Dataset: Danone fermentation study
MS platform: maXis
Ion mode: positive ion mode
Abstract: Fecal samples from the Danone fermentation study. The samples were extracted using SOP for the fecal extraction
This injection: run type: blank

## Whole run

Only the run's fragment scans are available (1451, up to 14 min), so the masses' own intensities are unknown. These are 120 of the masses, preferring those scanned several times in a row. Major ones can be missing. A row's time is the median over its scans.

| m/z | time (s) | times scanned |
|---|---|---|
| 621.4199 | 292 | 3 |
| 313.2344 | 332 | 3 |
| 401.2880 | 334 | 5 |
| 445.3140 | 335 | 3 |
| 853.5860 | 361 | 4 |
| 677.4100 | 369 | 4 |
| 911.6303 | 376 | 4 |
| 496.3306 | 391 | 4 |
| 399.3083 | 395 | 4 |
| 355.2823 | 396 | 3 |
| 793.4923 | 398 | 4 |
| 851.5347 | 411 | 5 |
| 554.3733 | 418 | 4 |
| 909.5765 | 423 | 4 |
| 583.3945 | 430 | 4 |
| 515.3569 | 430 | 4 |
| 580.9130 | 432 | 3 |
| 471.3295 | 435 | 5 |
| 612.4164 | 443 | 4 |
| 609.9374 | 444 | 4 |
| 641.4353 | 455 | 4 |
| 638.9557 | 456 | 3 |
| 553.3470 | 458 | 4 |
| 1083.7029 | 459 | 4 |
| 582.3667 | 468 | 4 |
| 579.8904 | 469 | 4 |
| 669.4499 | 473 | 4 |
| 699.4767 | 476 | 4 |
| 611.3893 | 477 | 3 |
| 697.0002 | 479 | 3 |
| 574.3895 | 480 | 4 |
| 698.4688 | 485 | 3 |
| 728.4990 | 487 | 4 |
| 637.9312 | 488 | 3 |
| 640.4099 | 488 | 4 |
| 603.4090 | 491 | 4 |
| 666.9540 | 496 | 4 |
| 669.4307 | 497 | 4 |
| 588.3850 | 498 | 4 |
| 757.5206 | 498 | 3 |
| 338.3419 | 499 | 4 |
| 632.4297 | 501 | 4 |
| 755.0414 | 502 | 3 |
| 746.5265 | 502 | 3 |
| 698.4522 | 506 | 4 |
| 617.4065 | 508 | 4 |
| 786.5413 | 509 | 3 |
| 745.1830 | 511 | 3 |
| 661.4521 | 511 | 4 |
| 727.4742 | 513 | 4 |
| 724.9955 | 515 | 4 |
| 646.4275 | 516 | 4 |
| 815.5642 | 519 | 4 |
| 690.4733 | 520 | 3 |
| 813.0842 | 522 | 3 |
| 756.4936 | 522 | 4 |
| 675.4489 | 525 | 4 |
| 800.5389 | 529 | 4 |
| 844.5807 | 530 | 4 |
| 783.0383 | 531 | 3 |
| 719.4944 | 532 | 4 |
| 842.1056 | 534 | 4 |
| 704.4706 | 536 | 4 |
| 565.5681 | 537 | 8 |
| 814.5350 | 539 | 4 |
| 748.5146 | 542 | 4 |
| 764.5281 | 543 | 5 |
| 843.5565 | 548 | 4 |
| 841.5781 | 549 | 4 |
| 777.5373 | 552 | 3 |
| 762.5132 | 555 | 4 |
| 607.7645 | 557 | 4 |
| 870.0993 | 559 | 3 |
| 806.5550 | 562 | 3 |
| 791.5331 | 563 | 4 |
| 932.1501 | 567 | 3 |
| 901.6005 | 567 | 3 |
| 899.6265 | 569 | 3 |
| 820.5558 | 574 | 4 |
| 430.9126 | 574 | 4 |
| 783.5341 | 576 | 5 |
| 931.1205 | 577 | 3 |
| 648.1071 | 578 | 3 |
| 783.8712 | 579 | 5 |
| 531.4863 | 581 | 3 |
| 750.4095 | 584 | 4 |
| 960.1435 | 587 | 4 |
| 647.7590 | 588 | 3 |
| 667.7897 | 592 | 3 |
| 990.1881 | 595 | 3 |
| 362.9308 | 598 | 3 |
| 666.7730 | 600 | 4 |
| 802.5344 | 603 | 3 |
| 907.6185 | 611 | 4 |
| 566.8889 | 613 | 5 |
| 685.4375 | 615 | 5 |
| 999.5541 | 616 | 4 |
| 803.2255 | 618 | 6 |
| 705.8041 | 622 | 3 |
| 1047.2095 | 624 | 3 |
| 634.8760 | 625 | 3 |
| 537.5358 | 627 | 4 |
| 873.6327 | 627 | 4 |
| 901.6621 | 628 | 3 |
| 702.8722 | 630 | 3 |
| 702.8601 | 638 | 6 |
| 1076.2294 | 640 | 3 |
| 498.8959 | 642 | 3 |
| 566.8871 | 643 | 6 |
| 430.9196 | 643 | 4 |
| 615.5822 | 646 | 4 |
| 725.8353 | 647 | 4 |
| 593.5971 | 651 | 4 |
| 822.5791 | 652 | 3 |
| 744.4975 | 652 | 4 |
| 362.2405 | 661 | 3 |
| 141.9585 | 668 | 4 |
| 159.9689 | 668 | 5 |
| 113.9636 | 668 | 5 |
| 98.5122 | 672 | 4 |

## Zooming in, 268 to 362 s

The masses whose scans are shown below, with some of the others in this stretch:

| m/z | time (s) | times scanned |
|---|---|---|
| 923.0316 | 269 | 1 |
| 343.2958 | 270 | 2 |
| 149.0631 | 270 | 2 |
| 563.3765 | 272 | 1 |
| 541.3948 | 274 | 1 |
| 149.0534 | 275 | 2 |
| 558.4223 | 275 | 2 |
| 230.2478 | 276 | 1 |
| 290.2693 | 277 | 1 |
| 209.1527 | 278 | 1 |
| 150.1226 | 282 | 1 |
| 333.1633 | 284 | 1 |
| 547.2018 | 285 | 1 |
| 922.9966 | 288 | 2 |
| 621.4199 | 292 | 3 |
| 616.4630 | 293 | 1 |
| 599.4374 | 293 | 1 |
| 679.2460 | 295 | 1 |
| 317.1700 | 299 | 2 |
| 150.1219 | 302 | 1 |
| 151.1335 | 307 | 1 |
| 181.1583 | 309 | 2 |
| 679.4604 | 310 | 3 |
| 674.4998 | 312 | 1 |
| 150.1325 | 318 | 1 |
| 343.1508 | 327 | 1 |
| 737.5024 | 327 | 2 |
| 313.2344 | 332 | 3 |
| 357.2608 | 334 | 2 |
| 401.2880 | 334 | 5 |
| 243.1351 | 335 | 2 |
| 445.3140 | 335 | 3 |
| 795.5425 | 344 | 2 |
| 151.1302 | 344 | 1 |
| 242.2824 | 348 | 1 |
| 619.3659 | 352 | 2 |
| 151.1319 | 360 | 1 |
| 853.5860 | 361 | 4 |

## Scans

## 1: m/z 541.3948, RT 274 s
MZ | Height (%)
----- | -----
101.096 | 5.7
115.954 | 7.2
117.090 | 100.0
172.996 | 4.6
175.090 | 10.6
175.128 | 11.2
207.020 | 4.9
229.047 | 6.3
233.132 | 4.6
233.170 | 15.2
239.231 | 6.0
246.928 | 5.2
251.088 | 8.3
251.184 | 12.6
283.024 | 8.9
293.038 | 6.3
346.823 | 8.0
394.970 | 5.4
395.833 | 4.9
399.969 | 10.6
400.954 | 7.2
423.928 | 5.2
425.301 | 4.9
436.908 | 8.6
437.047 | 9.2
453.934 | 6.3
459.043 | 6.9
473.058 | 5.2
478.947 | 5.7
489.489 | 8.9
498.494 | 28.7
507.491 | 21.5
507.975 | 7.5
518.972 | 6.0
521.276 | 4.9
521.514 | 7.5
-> The ion is C27H57O10+.

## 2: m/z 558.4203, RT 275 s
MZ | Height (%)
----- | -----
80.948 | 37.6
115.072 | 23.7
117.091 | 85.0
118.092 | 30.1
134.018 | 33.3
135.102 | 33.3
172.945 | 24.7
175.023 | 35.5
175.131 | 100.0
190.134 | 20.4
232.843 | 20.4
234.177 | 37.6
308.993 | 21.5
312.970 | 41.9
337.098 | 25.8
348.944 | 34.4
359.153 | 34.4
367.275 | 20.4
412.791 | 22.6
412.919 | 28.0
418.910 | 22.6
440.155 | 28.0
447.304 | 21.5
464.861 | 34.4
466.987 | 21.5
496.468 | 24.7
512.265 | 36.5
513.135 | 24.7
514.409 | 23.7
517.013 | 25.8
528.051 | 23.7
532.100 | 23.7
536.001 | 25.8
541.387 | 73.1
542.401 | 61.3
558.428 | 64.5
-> Fragments with one fitting formula: 135.102 C6H15O3+, 117.091 C6H13O2+.

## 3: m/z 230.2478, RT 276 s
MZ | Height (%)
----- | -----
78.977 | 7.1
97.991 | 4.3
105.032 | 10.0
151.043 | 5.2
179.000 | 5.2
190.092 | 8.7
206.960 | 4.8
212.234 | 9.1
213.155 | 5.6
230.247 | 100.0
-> Tentative composition C14H32NO+.

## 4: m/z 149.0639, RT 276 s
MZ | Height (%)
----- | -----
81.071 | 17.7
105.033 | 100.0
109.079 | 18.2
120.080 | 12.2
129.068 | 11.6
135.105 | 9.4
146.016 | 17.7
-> Unassigned.

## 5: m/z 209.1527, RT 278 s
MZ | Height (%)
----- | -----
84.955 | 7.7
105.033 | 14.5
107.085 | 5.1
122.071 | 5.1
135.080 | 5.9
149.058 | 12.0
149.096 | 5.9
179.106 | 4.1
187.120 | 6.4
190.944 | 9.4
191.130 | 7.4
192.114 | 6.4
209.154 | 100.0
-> Tentative composition C13H21O2+. This scan alone may not settle the call.

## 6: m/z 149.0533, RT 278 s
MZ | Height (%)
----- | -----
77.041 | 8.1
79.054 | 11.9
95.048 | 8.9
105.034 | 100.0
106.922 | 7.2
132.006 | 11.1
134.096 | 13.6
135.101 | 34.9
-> Not annotated.

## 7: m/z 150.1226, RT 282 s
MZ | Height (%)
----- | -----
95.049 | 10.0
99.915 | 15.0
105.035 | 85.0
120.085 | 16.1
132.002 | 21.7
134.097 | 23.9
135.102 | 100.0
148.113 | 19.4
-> Not annotated.

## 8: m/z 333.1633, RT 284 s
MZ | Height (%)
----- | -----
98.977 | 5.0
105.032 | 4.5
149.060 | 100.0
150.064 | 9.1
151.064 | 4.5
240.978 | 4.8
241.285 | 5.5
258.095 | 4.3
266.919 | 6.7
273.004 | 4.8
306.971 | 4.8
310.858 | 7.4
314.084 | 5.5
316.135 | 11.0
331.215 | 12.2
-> Ranked ion formulas (unconfirmed): C18H25N2O2S+, score 0.51. If right, neutral C18H24N2O2S, [M+H]+. If C18H25N2O2S+: fragment formulas: 316.135 C18H22NO2S+, 258.095 C15H16NOS+, 149.060 C9H9O2+.

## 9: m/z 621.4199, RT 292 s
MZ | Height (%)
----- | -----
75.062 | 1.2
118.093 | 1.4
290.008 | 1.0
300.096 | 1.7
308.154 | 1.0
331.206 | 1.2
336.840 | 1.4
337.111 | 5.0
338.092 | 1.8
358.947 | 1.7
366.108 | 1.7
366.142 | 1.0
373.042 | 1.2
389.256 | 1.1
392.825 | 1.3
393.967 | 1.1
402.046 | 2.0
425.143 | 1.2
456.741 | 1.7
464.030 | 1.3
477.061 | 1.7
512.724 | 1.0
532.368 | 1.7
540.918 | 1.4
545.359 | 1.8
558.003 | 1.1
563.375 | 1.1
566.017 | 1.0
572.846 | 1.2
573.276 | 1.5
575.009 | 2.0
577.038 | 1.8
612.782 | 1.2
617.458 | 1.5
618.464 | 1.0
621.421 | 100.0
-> Tentative composition C30H62NaO11+. Another ion of the same compound would help confirm this.

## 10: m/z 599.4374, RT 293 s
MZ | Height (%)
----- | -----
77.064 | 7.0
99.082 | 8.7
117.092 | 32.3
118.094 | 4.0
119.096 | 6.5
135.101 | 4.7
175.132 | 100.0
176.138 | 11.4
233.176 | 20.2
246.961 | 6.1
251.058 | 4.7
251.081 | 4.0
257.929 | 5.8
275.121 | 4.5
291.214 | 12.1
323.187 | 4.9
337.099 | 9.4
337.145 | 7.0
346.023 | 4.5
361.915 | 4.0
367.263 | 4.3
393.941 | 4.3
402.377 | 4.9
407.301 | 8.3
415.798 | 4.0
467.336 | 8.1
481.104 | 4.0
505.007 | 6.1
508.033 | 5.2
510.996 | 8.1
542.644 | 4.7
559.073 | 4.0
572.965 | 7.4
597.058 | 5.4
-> [M+H]+ of C30H62O11; best candidate, uncertain: PPG (10), CC(O)COC(C)COC(C)COC(C)COC(C)COC(C)COC(C)COC(C)COC(C)COC(C)CO. Estimated probability 0.57.
Possible structures for C30H62O11 [M+H]+ (probability): PPG (10), CC(O)COC(C)COC(C)COC(C)COC(C)COC(C)COC(C)COC(C)COC(C)COC(C)CO 57%; CC(O)COC(C)COC(C)COC(C)COC(C)COCC(C)OCC(C)OCC(C)OCC(C)OCC(C)O 17%; none of these 26%
Peak formulas, by exact mass: 467.336 C27H47O6+; 407.301 C21H43O7+; 175.132 C9H19O3+; 135.101 C6H15O3+

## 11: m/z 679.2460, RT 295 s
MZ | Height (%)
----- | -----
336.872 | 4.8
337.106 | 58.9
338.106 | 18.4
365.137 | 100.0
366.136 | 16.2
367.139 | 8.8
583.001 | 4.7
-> Tentative composition C35H35N8O5S+. This scan alone may not settle the call. Estimated probability 0.65.
Possible structures for C35H34N8O5S [M+H]+ (probability): [C-]#[N+]C(=Cc1cc2c(s1)-c1ccc(N(C)CCOC(=O)NCc3ccc(COc4nc(N)nc5nc[nH]c45)cc3)cc1C2(C)C)C(=O)OC 14%; COC(=O)C(C#N)=Cc1cc2c(s1)-c1ccc(N(C)CCOC(=O)NCc3ccc(COc4nc(N)nc5nc[nH]c45)cc3)cc1C2(C)C 7%; none of these 79%
Peak formulas, by exact mass: 367.139 C19H19N4O4+

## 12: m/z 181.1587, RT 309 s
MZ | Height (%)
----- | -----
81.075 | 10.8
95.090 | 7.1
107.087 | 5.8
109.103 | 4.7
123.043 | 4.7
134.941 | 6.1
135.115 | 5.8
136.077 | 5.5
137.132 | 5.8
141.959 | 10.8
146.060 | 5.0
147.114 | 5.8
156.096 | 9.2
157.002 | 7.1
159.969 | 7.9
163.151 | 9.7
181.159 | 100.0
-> Tentative composition C12H21O+.

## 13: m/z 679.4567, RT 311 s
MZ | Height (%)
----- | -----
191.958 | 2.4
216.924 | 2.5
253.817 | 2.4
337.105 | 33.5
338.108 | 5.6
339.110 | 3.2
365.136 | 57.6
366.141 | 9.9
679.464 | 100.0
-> Tentative composition C33H68NaO12+. Another ion of the same compound would help confirm this.

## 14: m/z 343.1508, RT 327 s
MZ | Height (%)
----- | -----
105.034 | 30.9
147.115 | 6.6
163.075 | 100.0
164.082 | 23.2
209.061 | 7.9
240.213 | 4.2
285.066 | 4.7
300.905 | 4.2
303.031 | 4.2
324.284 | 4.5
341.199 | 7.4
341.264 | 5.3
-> Ranked ion formulas (unconfirmed): C15H23N2O7+, score 0.08.

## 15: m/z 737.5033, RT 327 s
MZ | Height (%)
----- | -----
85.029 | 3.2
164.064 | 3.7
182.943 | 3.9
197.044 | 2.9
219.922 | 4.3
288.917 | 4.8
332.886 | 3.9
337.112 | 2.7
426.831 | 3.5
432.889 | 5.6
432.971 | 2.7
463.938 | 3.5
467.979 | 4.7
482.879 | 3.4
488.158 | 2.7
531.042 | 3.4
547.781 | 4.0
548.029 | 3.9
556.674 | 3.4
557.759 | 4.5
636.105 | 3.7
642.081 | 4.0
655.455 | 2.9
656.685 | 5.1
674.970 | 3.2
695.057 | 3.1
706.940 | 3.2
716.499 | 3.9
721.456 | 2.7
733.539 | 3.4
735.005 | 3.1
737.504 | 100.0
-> The ion is C36H74NaO13+. Another ion of the same compound would help confirm this.

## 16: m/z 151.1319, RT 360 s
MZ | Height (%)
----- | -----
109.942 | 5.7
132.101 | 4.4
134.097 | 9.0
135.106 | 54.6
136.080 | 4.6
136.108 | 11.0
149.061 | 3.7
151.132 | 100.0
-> Tentative composition C10H16N+. What was isolated is the M+1 isotope of that ion.

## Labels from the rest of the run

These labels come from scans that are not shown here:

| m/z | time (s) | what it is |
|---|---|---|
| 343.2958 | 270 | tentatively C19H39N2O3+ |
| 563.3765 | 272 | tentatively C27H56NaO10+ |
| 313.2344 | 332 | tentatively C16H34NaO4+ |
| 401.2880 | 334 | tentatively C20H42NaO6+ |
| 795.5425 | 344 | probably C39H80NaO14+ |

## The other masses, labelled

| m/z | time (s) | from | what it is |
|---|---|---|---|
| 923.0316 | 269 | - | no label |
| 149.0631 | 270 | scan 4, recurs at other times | no label (perhaps background, or a peak's tail) |
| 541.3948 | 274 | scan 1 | probably C27H57O10+ |
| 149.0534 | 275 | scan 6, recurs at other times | no label (perhaps background, or a peak's tail) |
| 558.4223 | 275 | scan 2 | no label |
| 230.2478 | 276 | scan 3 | tentatively C14H32NO+ |
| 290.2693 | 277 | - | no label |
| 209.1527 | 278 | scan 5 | tentatively C13H21O2+ |
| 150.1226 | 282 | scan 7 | no label |
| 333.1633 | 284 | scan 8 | no label |
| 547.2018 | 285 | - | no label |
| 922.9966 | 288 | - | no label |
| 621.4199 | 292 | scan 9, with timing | probably [M+Na]+ of the molecule that gives 599.4374 (tentatively PPG (10)), usually a lab contaminant |
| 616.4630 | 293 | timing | probably [M+NH4]+ of the molecule that gives 599.4374 (tentatively PPG (10)), usually a lab contaminant |
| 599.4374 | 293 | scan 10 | tentatively PPG (10), C30H62O11 [M+H]+, usually a lab contaminant |
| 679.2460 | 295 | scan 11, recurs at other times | tentatively C35H35N8O5S+ (perhaps background, or a peak's tail) |
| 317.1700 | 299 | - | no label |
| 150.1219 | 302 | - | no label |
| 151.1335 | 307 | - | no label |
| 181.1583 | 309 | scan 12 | tentatively C12H21O+ |
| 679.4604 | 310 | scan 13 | tentatively C33H68NaO12+ |
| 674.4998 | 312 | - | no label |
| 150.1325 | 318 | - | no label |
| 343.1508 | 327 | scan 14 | no label |
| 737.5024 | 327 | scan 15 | probably C36H74NaO13+ |
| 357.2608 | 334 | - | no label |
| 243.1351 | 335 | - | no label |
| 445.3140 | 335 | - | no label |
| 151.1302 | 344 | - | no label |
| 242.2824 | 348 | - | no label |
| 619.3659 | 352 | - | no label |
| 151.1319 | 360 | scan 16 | perhaps an isotope peak of C10H16N+ |
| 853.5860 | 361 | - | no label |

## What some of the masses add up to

- At 293 s, 3 masses probably come from one molecule, tentatively PPG (10) (C30H62O11), usually a lab contaminant: 599.4374 [M+H]+, 621.4199 [M+Na]+ and 616.4630 [M+NH4]+.